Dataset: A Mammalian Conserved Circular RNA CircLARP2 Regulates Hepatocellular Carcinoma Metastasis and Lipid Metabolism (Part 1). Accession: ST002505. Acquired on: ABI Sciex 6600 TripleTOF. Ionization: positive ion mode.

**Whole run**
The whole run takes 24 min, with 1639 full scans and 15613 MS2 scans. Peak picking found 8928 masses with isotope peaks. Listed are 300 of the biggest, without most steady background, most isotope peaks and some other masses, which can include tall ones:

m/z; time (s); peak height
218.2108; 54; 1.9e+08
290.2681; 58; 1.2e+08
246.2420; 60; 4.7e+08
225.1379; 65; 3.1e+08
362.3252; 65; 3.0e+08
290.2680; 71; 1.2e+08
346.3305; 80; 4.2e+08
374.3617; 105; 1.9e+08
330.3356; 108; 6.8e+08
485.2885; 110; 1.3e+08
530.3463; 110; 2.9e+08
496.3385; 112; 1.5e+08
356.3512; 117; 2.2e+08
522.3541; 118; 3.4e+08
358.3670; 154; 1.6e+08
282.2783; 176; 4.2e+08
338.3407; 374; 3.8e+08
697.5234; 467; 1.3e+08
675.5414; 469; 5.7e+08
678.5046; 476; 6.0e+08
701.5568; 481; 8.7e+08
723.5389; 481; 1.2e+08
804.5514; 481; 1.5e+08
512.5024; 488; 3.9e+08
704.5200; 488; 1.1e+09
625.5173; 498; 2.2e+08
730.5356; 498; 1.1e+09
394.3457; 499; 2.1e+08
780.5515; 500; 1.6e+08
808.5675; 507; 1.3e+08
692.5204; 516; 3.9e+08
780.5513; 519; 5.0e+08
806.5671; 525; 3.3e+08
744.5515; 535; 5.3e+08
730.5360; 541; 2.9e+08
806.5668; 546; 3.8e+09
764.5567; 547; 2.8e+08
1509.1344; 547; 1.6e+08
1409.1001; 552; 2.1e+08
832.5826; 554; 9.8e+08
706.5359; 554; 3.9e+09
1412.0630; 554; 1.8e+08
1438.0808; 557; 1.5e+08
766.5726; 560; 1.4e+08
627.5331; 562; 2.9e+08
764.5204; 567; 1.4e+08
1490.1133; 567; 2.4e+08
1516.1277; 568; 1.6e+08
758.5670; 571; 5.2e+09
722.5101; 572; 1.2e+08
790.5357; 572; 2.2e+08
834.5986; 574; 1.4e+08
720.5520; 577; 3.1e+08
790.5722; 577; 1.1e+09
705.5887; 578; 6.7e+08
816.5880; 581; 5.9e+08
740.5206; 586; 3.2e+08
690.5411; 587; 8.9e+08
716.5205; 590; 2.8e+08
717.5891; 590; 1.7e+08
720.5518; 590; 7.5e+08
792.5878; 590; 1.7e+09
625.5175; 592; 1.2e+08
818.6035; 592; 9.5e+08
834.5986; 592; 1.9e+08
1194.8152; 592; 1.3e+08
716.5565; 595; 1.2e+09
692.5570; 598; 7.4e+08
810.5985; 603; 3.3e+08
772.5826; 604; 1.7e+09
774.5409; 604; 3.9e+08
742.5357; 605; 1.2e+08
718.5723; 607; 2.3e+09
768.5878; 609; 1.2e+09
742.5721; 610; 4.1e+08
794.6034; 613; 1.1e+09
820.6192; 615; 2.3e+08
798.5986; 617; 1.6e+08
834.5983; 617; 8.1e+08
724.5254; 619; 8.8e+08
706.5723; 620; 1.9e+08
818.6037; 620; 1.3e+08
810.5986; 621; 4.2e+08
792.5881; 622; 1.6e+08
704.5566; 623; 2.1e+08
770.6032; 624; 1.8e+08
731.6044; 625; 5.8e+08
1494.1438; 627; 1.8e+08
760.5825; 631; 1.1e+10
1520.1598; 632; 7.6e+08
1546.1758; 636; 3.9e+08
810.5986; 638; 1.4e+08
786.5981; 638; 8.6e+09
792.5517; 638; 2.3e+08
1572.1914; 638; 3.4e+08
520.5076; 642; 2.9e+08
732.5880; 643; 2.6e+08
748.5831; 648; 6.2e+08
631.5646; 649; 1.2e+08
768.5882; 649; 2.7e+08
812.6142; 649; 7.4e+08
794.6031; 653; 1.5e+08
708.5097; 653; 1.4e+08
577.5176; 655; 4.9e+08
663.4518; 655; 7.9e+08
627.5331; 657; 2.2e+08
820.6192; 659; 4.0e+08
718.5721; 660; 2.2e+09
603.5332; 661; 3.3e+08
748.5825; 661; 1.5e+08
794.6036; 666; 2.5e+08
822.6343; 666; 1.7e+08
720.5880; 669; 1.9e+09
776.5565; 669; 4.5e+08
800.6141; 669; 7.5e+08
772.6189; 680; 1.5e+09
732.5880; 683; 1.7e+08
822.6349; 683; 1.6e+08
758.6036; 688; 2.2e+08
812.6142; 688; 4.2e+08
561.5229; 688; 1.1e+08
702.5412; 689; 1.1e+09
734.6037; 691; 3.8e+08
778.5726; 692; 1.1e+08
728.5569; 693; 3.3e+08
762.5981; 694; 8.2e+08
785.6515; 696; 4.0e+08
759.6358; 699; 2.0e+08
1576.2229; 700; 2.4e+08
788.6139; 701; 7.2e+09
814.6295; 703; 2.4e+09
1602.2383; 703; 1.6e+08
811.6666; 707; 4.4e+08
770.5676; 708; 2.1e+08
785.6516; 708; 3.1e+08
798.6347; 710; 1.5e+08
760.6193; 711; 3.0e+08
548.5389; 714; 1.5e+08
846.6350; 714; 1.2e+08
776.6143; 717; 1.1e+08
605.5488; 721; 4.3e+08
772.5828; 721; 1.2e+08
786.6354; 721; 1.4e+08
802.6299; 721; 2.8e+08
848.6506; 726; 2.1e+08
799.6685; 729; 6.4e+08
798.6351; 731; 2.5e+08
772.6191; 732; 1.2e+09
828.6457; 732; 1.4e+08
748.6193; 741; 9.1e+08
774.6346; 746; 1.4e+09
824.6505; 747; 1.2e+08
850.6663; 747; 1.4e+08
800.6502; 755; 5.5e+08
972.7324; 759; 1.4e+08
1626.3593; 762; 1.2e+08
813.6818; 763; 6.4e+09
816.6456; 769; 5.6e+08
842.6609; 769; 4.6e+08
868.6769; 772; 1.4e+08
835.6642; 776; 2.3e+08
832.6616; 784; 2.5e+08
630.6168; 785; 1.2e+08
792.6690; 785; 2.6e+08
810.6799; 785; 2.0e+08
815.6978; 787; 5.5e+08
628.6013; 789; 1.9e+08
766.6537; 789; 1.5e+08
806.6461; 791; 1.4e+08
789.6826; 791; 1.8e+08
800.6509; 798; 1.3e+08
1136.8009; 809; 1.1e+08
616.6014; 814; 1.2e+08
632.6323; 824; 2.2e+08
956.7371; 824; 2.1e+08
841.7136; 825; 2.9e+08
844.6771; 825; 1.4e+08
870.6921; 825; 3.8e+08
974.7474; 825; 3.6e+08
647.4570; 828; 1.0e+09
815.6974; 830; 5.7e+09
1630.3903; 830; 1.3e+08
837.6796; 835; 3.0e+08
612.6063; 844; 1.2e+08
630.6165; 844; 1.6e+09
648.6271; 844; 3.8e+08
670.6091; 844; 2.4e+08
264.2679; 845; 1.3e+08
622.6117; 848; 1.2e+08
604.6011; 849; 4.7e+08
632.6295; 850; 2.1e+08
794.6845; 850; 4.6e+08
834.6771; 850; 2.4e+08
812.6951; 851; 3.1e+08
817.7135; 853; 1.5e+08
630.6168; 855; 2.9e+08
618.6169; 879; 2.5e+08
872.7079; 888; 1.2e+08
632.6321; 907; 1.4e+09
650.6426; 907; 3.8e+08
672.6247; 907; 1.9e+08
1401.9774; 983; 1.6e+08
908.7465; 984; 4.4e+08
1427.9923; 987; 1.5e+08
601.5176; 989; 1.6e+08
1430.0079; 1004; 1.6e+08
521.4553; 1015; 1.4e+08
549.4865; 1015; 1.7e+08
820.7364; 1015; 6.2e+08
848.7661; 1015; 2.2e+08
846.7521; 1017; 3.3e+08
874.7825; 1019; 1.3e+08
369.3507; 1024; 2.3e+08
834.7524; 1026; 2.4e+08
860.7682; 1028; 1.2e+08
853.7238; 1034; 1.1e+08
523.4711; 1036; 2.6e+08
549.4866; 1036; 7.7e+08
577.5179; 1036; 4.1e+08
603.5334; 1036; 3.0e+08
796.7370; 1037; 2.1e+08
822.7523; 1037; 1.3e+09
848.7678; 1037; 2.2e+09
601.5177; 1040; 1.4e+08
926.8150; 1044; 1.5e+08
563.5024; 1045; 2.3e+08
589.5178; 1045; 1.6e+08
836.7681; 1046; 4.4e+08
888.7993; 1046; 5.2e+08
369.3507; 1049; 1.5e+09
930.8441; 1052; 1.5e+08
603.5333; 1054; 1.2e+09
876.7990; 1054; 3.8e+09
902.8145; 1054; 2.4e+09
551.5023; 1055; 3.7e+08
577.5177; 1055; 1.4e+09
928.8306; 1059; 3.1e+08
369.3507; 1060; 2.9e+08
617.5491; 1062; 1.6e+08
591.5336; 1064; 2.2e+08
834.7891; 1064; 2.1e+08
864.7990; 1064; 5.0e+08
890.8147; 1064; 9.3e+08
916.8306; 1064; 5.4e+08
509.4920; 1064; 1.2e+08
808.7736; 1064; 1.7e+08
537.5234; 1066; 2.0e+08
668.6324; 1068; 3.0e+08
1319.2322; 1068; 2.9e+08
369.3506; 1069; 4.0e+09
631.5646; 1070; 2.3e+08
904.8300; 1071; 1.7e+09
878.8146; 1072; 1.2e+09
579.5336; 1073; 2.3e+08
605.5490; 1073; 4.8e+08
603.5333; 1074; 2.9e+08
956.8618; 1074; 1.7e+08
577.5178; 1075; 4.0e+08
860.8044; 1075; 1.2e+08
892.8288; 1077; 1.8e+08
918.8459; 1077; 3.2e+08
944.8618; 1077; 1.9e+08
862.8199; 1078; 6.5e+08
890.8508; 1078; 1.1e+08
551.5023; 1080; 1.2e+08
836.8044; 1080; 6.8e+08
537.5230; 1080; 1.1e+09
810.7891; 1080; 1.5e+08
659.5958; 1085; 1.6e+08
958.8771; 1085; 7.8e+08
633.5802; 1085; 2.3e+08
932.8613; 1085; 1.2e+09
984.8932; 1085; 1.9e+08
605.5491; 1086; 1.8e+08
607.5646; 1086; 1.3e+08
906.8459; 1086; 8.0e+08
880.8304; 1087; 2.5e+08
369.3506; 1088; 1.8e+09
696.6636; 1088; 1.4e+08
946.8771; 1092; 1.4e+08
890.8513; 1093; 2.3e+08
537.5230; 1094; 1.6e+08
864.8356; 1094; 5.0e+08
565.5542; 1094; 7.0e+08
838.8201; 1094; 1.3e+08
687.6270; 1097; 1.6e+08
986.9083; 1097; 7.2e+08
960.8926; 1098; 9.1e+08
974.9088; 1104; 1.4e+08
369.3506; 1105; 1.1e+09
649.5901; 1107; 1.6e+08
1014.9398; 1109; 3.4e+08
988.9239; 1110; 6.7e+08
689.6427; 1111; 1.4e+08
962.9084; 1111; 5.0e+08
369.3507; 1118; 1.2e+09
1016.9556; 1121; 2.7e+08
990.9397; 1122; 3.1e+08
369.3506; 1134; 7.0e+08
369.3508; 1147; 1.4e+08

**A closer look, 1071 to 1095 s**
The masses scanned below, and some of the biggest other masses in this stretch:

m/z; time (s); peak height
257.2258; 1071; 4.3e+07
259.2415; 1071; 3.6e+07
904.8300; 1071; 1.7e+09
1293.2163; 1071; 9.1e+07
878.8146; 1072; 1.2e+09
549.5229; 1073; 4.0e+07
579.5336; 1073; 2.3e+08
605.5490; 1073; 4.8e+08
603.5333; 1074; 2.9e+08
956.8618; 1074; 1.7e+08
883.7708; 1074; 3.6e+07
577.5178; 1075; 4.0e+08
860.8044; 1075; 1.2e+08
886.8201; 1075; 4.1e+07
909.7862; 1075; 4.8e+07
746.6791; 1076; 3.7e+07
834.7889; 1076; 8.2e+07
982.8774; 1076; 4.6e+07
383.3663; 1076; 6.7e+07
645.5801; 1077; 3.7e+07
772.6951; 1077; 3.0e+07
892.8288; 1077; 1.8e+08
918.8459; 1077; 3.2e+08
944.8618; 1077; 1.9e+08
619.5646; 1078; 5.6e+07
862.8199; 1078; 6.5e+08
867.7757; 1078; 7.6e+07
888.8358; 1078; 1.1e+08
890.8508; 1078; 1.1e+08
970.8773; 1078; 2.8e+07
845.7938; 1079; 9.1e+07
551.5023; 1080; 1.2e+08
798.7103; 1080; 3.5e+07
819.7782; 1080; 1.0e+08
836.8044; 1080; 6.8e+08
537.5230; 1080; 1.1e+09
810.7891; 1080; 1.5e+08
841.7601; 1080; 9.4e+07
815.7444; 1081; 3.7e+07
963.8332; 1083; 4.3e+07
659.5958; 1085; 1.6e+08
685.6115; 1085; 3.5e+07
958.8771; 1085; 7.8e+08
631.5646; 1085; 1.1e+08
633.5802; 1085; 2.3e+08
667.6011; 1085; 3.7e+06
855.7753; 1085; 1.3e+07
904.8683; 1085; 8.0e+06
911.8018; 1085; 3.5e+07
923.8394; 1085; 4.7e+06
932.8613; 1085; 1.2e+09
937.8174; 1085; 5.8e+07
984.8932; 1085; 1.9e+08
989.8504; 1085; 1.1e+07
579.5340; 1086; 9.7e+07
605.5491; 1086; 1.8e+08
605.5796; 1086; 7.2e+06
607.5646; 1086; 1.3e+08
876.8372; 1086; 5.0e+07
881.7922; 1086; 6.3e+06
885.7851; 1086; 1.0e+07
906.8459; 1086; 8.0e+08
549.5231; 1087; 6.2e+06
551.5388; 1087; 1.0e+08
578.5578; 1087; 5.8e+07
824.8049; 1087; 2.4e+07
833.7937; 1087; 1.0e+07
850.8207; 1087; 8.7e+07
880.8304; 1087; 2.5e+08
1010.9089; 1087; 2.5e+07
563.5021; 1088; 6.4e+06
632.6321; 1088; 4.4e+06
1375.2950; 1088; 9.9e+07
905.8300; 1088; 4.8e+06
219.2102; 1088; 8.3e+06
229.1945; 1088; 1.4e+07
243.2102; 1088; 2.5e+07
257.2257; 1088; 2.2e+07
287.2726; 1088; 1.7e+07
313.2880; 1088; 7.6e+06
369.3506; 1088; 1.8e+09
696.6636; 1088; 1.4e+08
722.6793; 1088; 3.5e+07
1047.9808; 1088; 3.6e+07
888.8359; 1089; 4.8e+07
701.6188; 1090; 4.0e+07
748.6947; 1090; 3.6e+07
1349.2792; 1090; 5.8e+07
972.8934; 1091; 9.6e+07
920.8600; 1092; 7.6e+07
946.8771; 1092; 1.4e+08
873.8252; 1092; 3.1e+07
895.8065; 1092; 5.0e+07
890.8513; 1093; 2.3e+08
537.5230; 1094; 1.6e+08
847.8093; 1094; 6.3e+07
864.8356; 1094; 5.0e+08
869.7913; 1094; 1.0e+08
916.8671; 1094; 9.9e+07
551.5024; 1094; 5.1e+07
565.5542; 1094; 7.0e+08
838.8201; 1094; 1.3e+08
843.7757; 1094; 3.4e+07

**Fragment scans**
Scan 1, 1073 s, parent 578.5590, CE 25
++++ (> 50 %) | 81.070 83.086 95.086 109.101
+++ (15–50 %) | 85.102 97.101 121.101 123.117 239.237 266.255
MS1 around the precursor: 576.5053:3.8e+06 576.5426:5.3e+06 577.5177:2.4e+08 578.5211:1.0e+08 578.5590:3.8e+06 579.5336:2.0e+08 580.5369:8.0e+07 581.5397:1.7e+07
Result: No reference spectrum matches. No confident formula. Small ions: 123.117 C9H15+, 121.101 C9H13+, 109.101 C8H13+, 97.101 C7H13+, 95.086 C7H11+, 85.102 C6H13+, 83.086 C6H11+, 81.070 C6H9+. The spectrum may be mixed.

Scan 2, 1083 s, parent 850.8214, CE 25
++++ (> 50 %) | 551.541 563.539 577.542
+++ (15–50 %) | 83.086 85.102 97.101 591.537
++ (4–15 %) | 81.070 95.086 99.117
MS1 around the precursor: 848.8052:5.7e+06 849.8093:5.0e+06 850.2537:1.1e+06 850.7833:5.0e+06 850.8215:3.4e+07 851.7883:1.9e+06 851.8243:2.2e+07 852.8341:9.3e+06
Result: The ion is C54H108NO5+. Estimated probability 0.96. Likely class: Glycerolipids.
Assigned peaks:
563.539 C37H71O3+
551.541 C36H71O3+
99.117 C7H15+
97.101 C7H13+
95.086 C7H11+
85.102 C6H13+
83.086 C6H11+
81.070 C6H9+

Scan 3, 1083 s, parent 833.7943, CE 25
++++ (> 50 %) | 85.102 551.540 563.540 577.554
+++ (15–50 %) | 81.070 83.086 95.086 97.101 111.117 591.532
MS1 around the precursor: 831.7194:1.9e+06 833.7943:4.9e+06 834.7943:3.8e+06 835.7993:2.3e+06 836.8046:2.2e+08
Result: Comes out with scan 2, and together they fit one molecule, C54H104O5, as [M+NH4]+ there and [M+H]+ here. The ion is then C54H105O5+.
Assigned peaks:
577.554 C38H73O3+
563.540 C37H71O3+
551.540 C36H71O3+
111.117 C8H15+
97.101 C7H13+
95.086 C7H11+
85.102 C6H13+
83.086 C6H11+
81.070 C6H9+

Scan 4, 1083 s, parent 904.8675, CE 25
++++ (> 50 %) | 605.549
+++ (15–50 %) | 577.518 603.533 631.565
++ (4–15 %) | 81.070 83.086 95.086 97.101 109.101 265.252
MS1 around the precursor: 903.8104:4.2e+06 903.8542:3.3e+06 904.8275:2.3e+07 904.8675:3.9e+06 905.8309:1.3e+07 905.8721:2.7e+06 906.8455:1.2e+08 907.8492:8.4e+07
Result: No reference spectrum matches. No confident formula. Small ions: 109.101 C8H13+, 97.101 C7H13+, 95.086 C7H11+, 83.086 C6H11+, 81.070 C6H9+. The spectrum may be mixed.

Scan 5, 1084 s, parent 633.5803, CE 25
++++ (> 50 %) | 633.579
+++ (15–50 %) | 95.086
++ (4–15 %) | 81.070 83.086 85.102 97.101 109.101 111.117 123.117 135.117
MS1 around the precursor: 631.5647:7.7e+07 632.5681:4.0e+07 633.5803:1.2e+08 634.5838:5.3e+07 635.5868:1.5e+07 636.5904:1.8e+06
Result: The ion is C41H77O4+. Estimated probability 0.94.
Assigned peaks:
633.579 C41H77O4+ precursor
135.117 C10H15+
123.117 C9H15+
111.117 C8H15+
109.101 C8H13+
97.101 C7H13+
95.086 C7H11+
85.102 C6H13+
83.086 C6H11+
81.070 C6H9+

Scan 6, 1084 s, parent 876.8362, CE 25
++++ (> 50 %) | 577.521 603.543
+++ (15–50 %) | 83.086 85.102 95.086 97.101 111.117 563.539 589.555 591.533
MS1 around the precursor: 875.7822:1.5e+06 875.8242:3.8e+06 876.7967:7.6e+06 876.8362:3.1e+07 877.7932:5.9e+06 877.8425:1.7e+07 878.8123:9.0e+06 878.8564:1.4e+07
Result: Best ion formula, uncertain: C56H110NO5+. Another ion of the same compound would help confirm this. Estimated probability 0.70.
Assigned peaks:
589.555 C39H73O3+
577.521 C37H69O4+
563.539 C37H71O3+
111.117 C8H15+
97.101 C7H13+
95.086 C7H11+
85.102 C6H13+
83.086 C6H11+

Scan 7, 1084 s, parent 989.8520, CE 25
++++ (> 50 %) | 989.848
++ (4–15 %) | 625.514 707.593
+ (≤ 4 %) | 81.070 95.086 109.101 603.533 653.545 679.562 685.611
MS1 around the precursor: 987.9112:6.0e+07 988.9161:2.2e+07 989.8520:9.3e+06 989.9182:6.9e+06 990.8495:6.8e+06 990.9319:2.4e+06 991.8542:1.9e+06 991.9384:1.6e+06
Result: Best ion formula, uncertain: C63H114NaO6+.
Assigned peaks:
989.848 C63H114NaO6+ precursor
707.593 C45H80NaO4+
679.562 C43H76NaO4+
603.533 C37H72NaO4+
109.101 C8H13+
95.086 C7H11+
81.070 C6H9+

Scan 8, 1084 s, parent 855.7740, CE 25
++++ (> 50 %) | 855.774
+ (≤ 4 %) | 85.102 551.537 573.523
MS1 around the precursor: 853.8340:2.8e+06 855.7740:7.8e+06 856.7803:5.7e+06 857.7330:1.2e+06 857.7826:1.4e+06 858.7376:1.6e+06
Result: Comes out with scan 2, and together they fit one molecule, C54H104O5, as [M+NH4]+ there and [M+Na]+ here. The ion is then C54H104NaO5+.
Assigned peaks:
855.774 C54H104NaO5+ precursor
85.102 C6H13+

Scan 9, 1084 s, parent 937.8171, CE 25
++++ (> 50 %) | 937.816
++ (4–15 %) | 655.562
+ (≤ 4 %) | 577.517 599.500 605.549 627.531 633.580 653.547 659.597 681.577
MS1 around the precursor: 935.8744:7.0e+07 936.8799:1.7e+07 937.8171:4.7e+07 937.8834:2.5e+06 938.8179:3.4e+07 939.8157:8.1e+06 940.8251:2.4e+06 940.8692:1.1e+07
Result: C59H110NaO6+; most likely C59H110O6 as [M+Na]+. No structure assigned. Estimated probability 0.88.
Assigned peaks:
937.816 C59H110NaO6+ precursor
655.562 C41H76NaO4+
653.547 C41H74NaO4+
633.580 C39H78NaO4+
627.531 C39H72NaO4+
599.500 C37H68NaO4+
577.517 C35H70NaO4+

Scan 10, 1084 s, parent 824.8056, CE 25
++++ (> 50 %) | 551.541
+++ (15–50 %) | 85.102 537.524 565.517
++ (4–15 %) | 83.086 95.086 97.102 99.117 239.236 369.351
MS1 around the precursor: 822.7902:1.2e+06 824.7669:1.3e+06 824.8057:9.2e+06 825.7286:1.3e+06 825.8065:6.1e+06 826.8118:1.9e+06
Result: C52H106NO5+; most likely C52H102O5 as [M+NH4]+. No structure assigned. Estimated probability 0.99.
Assigned peaks:
551.541 C36H71O3+
537.524 C35H69O3+
369.351 C27H45+
239.236 C16H31O+
99.117 C7H15+
97.102 C7H13+
95.086 C7H11+
85.102 C6H13+
83.086 C6H11+

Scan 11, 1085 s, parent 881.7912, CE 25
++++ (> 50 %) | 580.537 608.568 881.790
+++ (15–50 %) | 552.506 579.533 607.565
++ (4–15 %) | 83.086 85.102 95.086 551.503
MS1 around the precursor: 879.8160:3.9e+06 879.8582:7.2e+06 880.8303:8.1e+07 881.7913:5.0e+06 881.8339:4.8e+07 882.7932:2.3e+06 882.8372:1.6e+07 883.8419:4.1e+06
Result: Best ion formula, uncertain: C56H106NaO5+. Another ion of the same compound would help confirm this. The spectrum may be mixed.

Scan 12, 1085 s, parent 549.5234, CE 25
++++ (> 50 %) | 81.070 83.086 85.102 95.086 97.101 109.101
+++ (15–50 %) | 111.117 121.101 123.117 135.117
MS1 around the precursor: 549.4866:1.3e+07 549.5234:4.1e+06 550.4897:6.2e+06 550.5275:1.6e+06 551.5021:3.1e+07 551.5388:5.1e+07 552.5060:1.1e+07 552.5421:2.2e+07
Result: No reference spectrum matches. Tentative formulas, best first: C36H69O3+ 0.91. Assuming C36H69O3+: assigned product ions: 135.117 C10H15+, 123.117 C9H15+, 121.101 C9H13+, 111.117 C8H15+, 109.101 C8H13+, 97.101 C7H13+, 95.086 C7H11+, 85.102 C6H13+, 83.086 C6H11+, 81.070 C6H9+. The spectrum may be mixed.

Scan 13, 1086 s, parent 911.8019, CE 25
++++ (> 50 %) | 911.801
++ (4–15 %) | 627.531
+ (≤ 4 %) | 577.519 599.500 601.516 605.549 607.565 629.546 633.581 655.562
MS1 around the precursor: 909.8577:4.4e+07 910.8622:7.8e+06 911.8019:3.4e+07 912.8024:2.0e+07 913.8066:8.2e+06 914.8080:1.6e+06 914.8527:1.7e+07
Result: C57H108NaO6+; most likely C57H108O6 as [M+Na]+. No structure assigned. Estimated probability 0.75. Likely class: Glycerolipids.
Assigned peaks:
911.801 C57H108NaO6+ precursor
655.562 C41H76NaO4+
629.546 C39H74NaO4+
627.531 C39H72NaO4+
601.516 C37H70NaO4+
599.500 C37H68NaO4+

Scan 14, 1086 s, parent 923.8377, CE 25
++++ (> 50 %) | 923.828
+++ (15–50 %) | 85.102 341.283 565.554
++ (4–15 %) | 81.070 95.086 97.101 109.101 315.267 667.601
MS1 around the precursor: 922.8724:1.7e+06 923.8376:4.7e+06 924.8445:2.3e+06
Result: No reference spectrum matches. No confident formula. Small ions: 109.101 C8H13+, 97.101 C7H13+, 95.086 C7H11+, 85.102 C6H13+, 81.070 C6H9+.

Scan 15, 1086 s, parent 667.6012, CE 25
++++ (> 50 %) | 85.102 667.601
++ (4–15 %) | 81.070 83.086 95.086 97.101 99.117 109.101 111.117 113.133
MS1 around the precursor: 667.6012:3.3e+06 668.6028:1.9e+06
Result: Best ion formula, uncertain: C45H79O3+. Another ion of the same compound would help confirm this. Estimated probability 0.64.
Assigned peaks:
667.601 C45H79O3+ precursor
113.133 C8H17+
111.117 C8H15+
109.101 C8H13+
99.117 C7H15+
97.101 C7H13+
95.086 C7H11+
85.102 C6H13+
83.086 C6H11+
81.070 C6H9+

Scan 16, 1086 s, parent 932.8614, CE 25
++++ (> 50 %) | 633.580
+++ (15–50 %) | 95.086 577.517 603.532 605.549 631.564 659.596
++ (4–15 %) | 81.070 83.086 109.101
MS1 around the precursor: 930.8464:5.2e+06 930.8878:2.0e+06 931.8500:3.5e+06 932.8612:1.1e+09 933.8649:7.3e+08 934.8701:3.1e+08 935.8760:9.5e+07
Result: Elutes with scan 9, and the two masses fit one molecule, C59H110O6, as [M+Na]+ there and [M+NH4]+ here. triacylglycerol; TG 56:2; C59H110O6; [M+NH4]+. Sum composition; the individual chains are not resolved.
Assigned peaks:
659.596 C43H79O4+
633.580 C41H77O4+
631.564 C41H75O4+
605.549 C39H73O4+
109.101 C8H13+
95.086 C7H11+
83.086 C6H11+
81.070 C6H9+

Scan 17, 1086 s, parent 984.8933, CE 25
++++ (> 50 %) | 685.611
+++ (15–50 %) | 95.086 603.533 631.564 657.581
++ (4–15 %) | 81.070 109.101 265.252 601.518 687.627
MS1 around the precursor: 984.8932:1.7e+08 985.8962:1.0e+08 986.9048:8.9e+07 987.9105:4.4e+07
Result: Lipid: TG 60:4 (C63H114O6, [M+NH4]+). Sum composition; the individual chains are not resolved.
Assigned peaks:
687.627 C45H83O4+
685.611 C45H81O4+
657.581 C43H77O4+
603.533 C39H71O4+
601.518 C39H69O4+
265.252 C18H33O+
109.101 C8H13+
95.086 C7H11+
81.070 C6H9+

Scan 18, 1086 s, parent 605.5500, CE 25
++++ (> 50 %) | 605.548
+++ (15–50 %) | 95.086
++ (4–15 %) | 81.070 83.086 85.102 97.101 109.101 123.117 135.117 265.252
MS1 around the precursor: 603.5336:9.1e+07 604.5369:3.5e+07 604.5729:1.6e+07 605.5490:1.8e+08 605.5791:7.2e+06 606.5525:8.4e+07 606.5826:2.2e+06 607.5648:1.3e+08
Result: Elutes with scan 16, whose fragments include this mass, so it may be a piece broken off in the ion source. From this scan alone: The ion is C39H73O4+. Estimated probability 1.00. Likely class: Glycerolipids.
Assigned peaks:
605.548 C39H73O4+ precursor
265.252 C18H33O+
135.117 C10H15+
123.117 C9H15+
109.101 C8H13+
97.101 C7H13+
95.086 C7H11+
85.102 C6H13+
83.086 C6H11+
81.070 C6H9+

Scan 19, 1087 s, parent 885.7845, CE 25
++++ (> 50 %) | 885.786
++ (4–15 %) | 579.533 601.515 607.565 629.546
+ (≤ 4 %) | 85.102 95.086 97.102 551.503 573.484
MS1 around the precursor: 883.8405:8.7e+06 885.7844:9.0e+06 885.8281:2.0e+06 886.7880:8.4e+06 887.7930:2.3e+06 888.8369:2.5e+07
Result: Best ion formula, uncertain: C55H106NaO6+.
Assigned peaks:
885.786 C55H106NaO6+ precursor
629.546 C39H74NaO4+
601.515 C37H70NaO4+
573.484 C35H66NaO4+
551.503 C35H67O4+
97.102 C7H13+
95.086 C7H11+
85.102 C6H13+

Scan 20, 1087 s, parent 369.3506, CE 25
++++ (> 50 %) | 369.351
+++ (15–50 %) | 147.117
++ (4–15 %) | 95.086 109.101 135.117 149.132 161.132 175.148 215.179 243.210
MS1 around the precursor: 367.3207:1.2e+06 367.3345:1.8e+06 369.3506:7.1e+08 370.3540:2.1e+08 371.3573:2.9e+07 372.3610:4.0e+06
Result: The ion is C27H45+. May be an in-source fragment. Estimated probability 1.00.
Assigned peaks:
369.351 C27H45+ precursor
243.210 C18H27+
215.179 C16H23+
175.148 C13H19+
161.132 C12H17+
149.132 C11H17+
147.117 C11H15+
135.117 C10H15+
109.101 C8H13+
95.086 C7H11+

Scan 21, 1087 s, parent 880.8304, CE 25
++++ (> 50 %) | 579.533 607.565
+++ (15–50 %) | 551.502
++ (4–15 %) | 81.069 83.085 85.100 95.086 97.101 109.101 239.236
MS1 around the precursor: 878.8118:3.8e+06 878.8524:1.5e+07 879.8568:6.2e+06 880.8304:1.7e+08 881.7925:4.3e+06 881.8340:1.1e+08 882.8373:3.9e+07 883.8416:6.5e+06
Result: triacylglycerol; TG 52:0; C55H106O6; [M+NH4]+. Only the total of carbons and double bonds is known.
Assigned peaks:
607.565 C39H75O4+
579.533 C37H71O4+
551.502 C35H67O4+
239.236 C16H31O+
109.101 C8H13+
97.101 C7H13+
95.086 C7H11+
85.100 C6H13+
83.085 C6H11+
81.069 C6H9+

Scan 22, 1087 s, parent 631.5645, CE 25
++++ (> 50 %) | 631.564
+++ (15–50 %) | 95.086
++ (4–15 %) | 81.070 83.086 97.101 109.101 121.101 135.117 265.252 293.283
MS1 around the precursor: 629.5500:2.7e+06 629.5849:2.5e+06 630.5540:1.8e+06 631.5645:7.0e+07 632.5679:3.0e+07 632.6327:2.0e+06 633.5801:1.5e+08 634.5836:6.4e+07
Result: Elutes with scan 16, which has this ion among its fragments, so it may be a piece formed before the scan. From this scan alone: The ion is C41H75O4+. Estimated probability 0.95.
Assigned peaks:
631.564 C41H75O4+ precursor
293.283 C20H37O+
265.252 C18H33O+
135.117 C10H15+
121.101 C9H13+
109.101 C8H13+
97.101 C7H13+
95.086 C7H11+
83.086 C6H11+
81.070 C6H9+

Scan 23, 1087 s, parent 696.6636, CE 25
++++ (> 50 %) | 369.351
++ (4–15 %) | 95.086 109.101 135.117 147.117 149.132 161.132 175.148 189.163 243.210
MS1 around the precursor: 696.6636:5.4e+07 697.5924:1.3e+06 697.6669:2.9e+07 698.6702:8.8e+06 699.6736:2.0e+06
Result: cholesteryl ester; CE 20:1; C47H82O2; [M+NH4]+. The chain is known only by its carbons and double bonds.
Assigned peaks:
369.351 C27H45+
243.210 C18H27+
189.163 C14H21+
175.148 C13H19+
161.132 C12H17+
149.132 C11H17+
147.117 C11H15+
135.117 C10H15+
109.101 C8H13+
95.086 C7H11+

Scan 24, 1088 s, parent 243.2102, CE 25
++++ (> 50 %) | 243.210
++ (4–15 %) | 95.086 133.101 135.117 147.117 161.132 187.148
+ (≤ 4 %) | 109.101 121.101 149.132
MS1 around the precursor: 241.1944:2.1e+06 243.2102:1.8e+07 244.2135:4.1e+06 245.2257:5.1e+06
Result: Comes out with scan 20, which has this ion among its fragments, so it may be a piece broken off in the ion source. Going by this scan only: The ion is C18H27+. Estimated probability 1.00.
Assigned peaks:
243.210 C18H27+ precursor
187.148 C14H19+
161.132 C12H17+
149.132 C11H17+
147.117 C11H15+
135.117 C10H15+
133.101 C10H13+
121.101 C9H13+
109.101 C8H13+
95.086 C7H11+

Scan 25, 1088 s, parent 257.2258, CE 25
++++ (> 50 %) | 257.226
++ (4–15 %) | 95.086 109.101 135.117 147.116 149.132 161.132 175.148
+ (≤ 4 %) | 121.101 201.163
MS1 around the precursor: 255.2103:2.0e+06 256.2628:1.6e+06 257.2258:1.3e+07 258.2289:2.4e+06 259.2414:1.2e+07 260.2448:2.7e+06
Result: The ion is C19H29+. Estimated probability 1.00.
Assigned peaks:
257.226 C19H29+ precursor
201.163 C15H21+
175.148 C13H19+
161.132 C12H17+
149.132 C11H17+
147.116 C11H15+
135.117 C10H15+
121.101 C9H13+
109.101 C8H13+
95.086 C7H11+

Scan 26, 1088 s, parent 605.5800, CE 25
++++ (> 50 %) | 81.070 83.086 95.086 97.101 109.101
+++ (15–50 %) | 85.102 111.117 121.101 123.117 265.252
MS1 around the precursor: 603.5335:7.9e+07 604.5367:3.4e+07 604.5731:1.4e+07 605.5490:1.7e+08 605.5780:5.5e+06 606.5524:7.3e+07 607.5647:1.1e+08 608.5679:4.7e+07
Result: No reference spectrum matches. No confident formula. Small ions: 123.117 C9H15+, 121.101 C9H13+, 111.117 C8H15+, 109.101 C8H13+, 97.101 C7H13+, 95.086 C7H11+, 85.102 C6H13+, 83.086 C6H11+, 81.070 C6H9+. The spectrum may be mixed.

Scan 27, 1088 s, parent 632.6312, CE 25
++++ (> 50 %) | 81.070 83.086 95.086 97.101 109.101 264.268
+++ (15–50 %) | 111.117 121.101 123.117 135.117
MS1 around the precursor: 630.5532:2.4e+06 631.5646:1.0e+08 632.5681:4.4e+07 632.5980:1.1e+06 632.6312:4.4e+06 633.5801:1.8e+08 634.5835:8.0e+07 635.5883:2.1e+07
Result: Best ion formula, uncertain: C42H82NO2+. This spectrum alone may not be enough to confirm it. Estimated probability 0.61. The spectrum may be mixed.
Assigned peaks:
264.268 C18H34N+
135.117 C10H15+
123.117 C9H15+
121.101 C9H13+
111.117 C8H15+
109.101 C8H13+
97.101 C7H13+
95.086 C7H11+
83.086 C6H11+
81.070 C6H9+

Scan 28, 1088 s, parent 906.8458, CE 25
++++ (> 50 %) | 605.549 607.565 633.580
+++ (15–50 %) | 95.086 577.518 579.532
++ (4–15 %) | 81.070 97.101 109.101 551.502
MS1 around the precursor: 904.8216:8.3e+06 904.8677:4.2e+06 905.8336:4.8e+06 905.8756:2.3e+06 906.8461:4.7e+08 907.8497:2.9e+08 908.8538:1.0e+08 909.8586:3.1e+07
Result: Appears at about the same time as scan 13, and the two masses fit one molecule, C57H108O6, as [M+Na]+ there and [M+NH4]+ here. [M+NH4]+ of TG 54:1, C57H108O6 (rule-based lipid annotation). Only the total of carbons and double bonds is known.
Assigned peaks:
633.580 C41H77O4+
607.565 C39H75O4+
605.549 C39H73O4+
577.518 C37H69O4+
551.502 C35H67O4+
109.101 C8H13+
97.101 C7H13+
95.086 C7H11+
81.070 C6H9+

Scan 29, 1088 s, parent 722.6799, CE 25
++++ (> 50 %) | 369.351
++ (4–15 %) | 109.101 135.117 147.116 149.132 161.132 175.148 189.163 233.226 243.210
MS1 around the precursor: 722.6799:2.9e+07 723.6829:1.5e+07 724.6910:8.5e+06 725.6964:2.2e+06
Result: Lipid: CE 22:2 (C49H84O2, [M+NH4]+).
Assigned peaks:
369.351 C27H45+
243.210 C18H27+
233.226 C17H29+
189.163 C14H21+
175.148 C13H19+
161.132 C12H17+
149.132 C11H17+
147.116 C11H15+
135.117 C10H15+
109.101 C8H13+

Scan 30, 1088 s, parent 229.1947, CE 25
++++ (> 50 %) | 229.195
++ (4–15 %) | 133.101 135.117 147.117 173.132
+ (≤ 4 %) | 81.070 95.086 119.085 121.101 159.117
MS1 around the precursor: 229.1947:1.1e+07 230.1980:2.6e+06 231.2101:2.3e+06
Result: The ion is C17H25+. Estimated probability 0.99.
Assigned peaks:
229.195 C17H25+ precursor
173.132 C13H17+
159.117 C12H15+
147.117 C11H15+
135.117 C10H15+
133.101 C10H13+
121.101 C9H13+
119.085 C9H11+
95.086 C7H11+
81.070 C6H9+

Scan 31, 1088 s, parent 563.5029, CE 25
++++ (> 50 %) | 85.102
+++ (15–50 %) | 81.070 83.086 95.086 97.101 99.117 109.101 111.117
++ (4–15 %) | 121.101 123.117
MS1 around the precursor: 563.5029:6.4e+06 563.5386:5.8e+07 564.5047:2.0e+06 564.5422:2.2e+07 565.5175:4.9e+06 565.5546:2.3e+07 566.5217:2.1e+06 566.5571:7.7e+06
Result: C36H67O4+; most likely C36H68O5 as [M+H-H2O]+. No structure assigned. Estimated probability 0.90.
Assigned peaks:
123.117 C9H15+
121.101 C9H13+
111.117 C8H15+
109.101 C8H13+
99.117 C7H15+
97.101 C7H13+
95.086 C7H11+
85.102 C6H13+
83.086 C6H11+
81.070 C6H9+

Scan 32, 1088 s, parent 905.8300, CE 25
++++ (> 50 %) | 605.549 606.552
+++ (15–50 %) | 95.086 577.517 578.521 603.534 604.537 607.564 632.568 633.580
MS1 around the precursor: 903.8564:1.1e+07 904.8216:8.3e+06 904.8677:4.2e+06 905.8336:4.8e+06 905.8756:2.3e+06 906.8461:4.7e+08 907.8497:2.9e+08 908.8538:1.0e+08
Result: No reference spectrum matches. No confident formula. Small ions: 95.086 C7H11+.

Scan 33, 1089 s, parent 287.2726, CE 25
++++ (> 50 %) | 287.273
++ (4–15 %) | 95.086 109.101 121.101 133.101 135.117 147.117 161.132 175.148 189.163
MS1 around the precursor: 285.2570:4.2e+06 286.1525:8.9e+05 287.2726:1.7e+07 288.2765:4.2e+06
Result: The ion is C21H35+. Estimated probability 0.99.
Assigned peaks:
287.273 C21H35+ precursor
189.163 C14H21+
175.148 C13H19+
161.132 C12H17+
147.117 C11H15+
135.117 C10H15+
133.101 C10H13+
121.101 C9H13+
109.101 C8H13+
95.086 C7H11+

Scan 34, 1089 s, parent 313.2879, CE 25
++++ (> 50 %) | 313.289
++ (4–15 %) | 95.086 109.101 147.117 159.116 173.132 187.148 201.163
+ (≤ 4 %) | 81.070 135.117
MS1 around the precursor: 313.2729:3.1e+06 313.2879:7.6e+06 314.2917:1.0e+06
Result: The ion is C23H37+. Estimated probability 0.90.
Assigned peaks:
313.289 C23H37+ precursor
201.163 C15H21+
187.148 C14H19+
173.132 C13H17+
159.116 C12H15+
147.117 C11H15+
135.117 C10H15+
109.101 C8H13+
95.086 C7H11+
81.070 C6H9+

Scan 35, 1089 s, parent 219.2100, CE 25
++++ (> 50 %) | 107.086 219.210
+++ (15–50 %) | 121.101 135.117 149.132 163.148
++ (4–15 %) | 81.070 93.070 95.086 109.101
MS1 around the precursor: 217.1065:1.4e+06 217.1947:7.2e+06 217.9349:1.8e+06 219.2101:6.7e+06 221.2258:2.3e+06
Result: The ion is C16H27+. Estimated probability 1.00.
Assigned peaks:
219.210 C16H27+ precursor
163.148 C12H19+
149.132 C11H17+
135.117 C10H15+
121.101 C9H13+
109.101 C8H13+
107.086 C8H11+
95.086 C7H11+
93.070 C7H9+
81.070 C6H9+

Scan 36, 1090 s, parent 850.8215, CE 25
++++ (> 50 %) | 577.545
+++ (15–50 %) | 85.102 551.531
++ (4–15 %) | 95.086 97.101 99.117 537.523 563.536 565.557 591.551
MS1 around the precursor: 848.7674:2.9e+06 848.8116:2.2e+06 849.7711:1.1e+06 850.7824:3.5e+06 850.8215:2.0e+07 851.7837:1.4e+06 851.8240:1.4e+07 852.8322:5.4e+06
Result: Best ion formula, uncertain: C54H108NO5+. This scan alone may not settle the call. Estimated probability 0.87.
Assigned peaks:
565.557 C37H73O3+
537.523 C35H69O3+
99.117 C7H15+
97.101 C7H13+
95.086 C7H11+
85.102 C6H13+

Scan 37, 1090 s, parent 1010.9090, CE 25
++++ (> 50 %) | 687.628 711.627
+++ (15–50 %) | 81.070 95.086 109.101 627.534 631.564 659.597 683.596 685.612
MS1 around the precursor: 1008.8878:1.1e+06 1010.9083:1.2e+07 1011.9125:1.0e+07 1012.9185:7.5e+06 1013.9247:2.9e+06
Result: Lipid: TG 62:5 (C65H116O6, [M+NH4]+). Sum composition; the individual chains are not resolved.
Assigned peaks:
711.627 C47H83O4+
687.628 C45H83O4+
685.612 C45H81O4+
683.596 C45H79O4+
659.597 C43H79O4+
627.534 C41H71O4+
109.101 C8H13+
95.086 C7H11+
81.070 C6H9+

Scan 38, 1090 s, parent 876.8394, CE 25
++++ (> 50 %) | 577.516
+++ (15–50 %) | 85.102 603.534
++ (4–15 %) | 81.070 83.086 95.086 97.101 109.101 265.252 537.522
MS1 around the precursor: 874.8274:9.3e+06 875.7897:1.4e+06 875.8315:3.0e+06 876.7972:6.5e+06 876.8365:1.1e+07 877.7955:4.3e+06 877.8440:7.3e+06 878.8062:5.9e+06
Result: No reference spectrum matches. No confident formula. Small ions: 109.101 C8H13+, 97.101 C7H13+, 95.086 C7H11+, 85.102 C6H13+, 83.086 C6H11+, 81.070 C6H9+.

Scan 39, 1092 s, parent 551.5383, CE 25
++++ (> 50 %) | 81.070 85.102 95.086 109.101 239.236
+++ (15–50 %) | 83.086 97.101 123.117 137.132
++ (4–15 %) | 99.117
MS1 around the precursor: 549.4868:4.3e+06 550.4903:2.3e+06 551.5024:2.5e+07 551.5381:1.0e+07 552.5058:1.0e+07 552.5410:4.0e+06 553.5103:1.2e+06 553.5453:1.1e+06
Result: The ion is C36H71O3+. Estimated probability 0.97.
Assigned peaks:
239.236 C16H31O+
137.132 C10H17+
123.117 C9H15+
109.101 C8H13+
99.117 C7H15+
97.101 C7H13+
95.086 C7H11+
85.102 C6H13+
83.086 C6H11+
81.070 C6H9+

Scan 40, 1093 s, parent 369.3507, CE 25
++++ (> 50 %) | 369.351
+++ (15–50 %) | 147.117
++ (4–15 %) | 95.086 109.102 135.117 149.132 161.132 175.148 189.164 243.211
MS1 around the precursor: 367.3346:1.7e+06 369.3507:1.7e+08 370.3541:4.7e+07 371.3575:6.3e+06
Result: The ion is C27H45+. May be an in-source fragment. Estimated probability 1.00.
Assigned peaks:
369.351 C27H45+ precursor
243.211 C18H27+
189.164 C14H21+
175.148 C13H19+
161.132 C12H17+
149.132 C11H17+
147.117 C11H15+
135.117 C10H15+
109.102 C8H13+
95.086 C7H11+

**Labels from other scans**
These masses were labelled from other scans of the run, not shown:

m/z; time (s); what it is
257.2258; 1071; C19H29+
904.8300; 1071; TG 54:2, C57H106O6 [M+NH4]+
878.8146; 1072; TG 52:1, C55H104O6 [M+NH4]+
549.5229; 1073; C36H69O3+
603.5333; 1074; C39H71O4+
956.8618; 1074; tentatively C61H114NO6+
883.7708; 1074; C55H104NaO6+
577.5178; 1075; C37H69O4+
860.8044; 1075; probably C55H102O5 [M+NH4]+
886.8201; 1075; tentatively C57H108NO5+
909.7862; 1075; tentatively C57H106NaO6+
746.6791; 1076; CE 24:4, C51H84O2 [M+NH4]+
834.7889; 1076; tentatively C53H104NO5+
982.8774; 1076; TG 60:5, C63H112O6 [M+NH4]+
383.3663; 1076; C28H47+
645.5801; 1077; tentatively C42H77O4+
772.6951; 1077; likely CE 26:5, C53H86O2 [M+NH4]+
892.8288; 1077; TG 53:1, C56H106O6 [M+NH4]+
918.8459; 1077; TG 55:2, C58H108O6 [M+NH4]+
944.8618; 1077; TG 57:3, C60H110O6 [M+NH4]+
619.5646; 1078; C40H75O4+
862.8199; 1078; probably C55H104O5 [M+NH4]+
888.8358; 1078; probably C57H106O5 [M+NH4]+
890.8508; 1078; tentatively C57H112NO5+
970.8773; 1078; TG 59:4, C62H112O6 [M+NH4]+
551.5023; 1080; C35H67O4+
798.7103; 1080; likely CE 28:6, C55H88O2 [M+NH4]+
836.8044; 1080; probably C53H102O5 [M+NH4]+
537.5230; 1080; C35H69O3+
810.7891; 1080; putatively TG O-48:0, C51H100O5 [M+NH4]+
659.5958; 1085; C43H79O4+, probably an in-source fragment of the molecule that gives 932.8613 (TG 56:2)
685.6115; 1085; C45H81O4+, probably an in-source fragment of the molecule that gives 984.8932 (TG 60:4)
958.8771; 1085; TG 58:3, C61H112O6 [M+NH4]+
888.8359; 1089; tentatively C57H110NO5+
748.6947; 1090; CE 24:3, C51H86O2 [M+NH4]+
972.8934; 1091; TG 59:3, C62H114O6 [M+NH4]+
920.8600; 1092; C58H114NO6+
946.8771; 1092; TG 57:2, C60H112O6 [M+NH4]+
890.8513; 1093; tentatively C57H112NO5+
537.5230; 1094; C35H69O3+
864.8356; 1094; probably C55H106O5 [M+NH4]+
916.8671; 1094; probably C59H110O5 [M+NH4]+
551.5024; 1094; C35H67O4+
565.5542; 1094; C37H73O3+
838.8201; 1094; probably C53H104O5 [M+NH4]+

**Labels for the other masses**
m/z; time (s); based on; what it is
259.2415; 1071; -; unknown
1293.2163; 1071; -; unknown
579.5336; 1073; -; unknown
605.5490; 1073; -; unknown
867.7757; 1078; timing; probably [M+Na]+ of the molecule that gives 862.8199 (C55H104O5)
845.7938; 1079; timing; probably [M+H]+ of the molecule that gives 862.8199 (C55H104O5)
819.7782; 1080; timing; probably [M+H]+ of the molecule that gives 836.8044 (C53H102O5)
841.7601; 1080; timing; probably [M+Na]+ of the molecule that gives 836.8044 (C53H102O5)
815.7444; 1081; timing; probably [M+Na]+ of the molecule that gives 810.7891 (putatively TG O-48:0)
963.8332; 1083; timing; probably [M+Na]+ of the molecule that gives 958.8771 (TG 58:3)
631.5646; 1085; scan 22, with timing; C41H75O4+, probably an in-source fragment of the molecule that gives 932.8613 (TG 56:2)
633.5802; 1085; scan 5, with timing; C41H77O4+, probably an in-source fragment of the molecule that gives 932.8613 (TG 56:2)
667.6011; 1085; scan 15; tentatively C45H79O3+
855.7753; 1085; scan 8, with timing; probably [M+Na]+ of the molecule that gives 850.8207 (C54H104O5)
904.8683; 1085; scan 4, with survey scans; probably an isotope peak of 902.8547
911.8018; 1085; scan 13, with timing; probably [M+Na]+ of the molecule that gives 906.8459 (TG 54:1)
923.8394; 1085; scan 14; unknown
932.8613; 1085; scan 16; TG 56:2, C59H110O6 [M+NH4]+
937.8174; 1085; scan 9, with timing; probably [M+Na]+ of the molecule that gives 932.8613 (TG 56:2)
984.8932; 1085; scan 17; TG 60:4, C63H114O6 [M+NH4]+
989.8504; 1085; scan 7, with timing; probably [M+Na]+ of the molecule that gives 984.8932 (TG 60:4)
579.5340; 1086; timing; probably an in-source fragment of the molecule that gives 880.8304 (TG 52:0)
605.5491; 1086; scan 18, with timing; C39H73O4+, probably an in-source fragment of the molecule that gives 932.8613 (TG 56:2)
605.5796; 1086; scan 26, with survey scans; probably an isotope peak of 603.5696
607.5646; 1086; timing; probably an in-source fragment of the molecule that gives 906.8459 (TG 54:1)
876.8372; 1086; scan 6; tentatively C56H110NO5+
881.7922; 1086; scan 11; tentatively C56H106NaO5+ (the spectrum may be mixed)
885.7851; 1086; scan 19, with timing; probably [M+Na]+ of the molecule that gives 880.8304 (TG 52:0)
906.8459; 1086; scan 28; TG 54:1, C57H108O6 [M+NH4]+
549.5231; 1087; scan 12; unknown
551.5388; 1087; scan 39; C36H71O3+
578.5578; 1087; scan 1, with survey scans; probably an isotope peak of 577.5544
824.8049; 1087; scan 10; probably C52H102O5 [M+NH4]+
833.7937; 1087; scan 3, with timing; probably [M+H]+ of the molecule that gives 850.8207 (C54H104O5)
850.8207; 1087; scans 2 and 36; C54H108NO5+, which with 833.7937 and 855.7753 fits [M+NH4]+ of C54H104O5
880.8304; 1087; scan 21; TG 52:0, C55H106O6 [M+NH4]+
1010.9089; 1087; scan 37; TG 62:5, C65H116O6 [M+NH4]+
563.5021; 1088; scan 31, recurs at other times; probably C36H68O5 [M+H-H2O]+ (perhaps background, or a peak's tail)
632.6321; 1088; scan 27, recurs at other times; tentatively C42H82NO2+ (the spectrum may be mixed) (perhaps background, or a peak's tail)
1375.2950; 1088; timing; probably [2M+NH4]+ of the molecule that gives 696.6636 (CE 20:1)
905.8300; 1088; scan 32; unknown
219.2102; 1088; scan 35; C16H27+
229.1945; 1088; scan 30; C17H25+
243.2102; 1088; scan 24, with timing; C18H27+, probably an in-source fragment of the molecule that gives 369.3506 (C27H45+)
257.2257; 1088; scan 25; C19H29+
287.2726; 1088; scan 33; C21H35+
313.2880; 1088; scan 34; C23H37+
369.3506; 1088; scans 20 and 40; C27H45+
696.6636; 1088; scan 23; CE 20:1, C47H82O2 [M+NH4]+
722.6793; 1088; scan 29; CE 22:2, C49H84O2 [M+NH4]+
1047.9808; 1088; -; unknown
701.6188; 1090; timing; probably [M+Na]+ of the molecule that gives 696.6636 (CE 20:1)
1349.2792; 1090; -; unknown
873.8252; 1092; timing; probably [M+H]+ of the molecule that gives 890.8513 (tentatively C57H108O5)
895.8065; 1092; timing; probably [M+Na]+ of the molecule that gives 890.8513 (tentatively C57H108O5)
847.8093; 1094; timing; probably [M+H]+ of the molecule that gives 864.8356 (C55H106O5)
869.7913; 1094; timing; probably [M+Na]+ of the molecule that gives 864.8356 (C55H106O5)
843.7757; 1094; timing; probably [M+Na]+ of the molecule that gives 838.8201 (C53H104O5)

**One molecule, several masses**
- At 1078 s, 3 masses probably come from one molecule, C55H104O5: 862.8199 [M+NH4]+, 845.7938 [M+H]+ and 867.7757 [M+Na]+.
- At 1080 s, 3 masses probably come from one molecule, C53H102O5: 836.8044 [M+NH4]+, 819.7782 [M+H]+ and 841.7601 [M+Na]+.
- At 1080 s, 2 masses probably come from one molecule, putatively TG O-48:0 (C51H100O5): 810.7891 [M+NH4]+ and 815.7444 [M+Na]+.
- At 1085 s, 2 masses probably come from one molecule, TG 58:3 (C61H112O6): 958.8771 [M+NH4]+ and 963.8332 [M+Na]+.
- At 1085 s, 6 masses probably come from one molecule, TG 56:2 (C59H110O6): 932.8613 [M+NH4]+, 937.8174 [M+Na]+, 605.5491 fragment, 631.5646 fragment, 633.5802 fragment and 659.5958 fragment.
- At 1085 s, 3 masses probably come from one molecule, TG 60:4 (C63H114O6): 984.8932 [M+NH4]+, 989.8504 [M+Na]+ and 685.6115 fragment.
- At 1086 s, 3 masses probably come from one molecule, TG 54:1 (C57H108O6): 906.8459 [M+NH4]+, 911.8018 [M+Na]+ and 607.5646 fragment.
- At 1087 s, 3 masses probably come from one molecule, TG 52:0 (C55H106O6): 880.8304 [M+NH4]+, 885.7851 [M+Na]+ and 579.5340 fragment.
- At 1087 s, 3 masses probably come from one molecule, C54H104O5: 850.8207 [M+NH4]+, 833.7937 [M+H]+ and 855.7753 [M+Na]+.
- At 1088 s, 3 masses probably come from one molecule, CE 20:1 (C47H82O2): 696.6636 [M+NH4]+, 701.6188 [M+Na]+ and 1375.2950 [2M+NH4]+.
- At 1093 s, 3 masses probably come from one molecule, C57H108O5: 890.8513 [M+NH4]+, 873.8252 [M+H]+ and 895.8065 [M+Na]+.
- At 1094 s, 3 masses probably come from one molecule, C55H106O5: 864.8356 [M+NH4]+, 847.8093 [M+H]+ and 869.7913 [M+Na]+.
- At 1094 s, 2 masses probably come from one molecule, C53H104O5: 838.8201 [M+NH4]+ and 843.7757 [M+Na]+.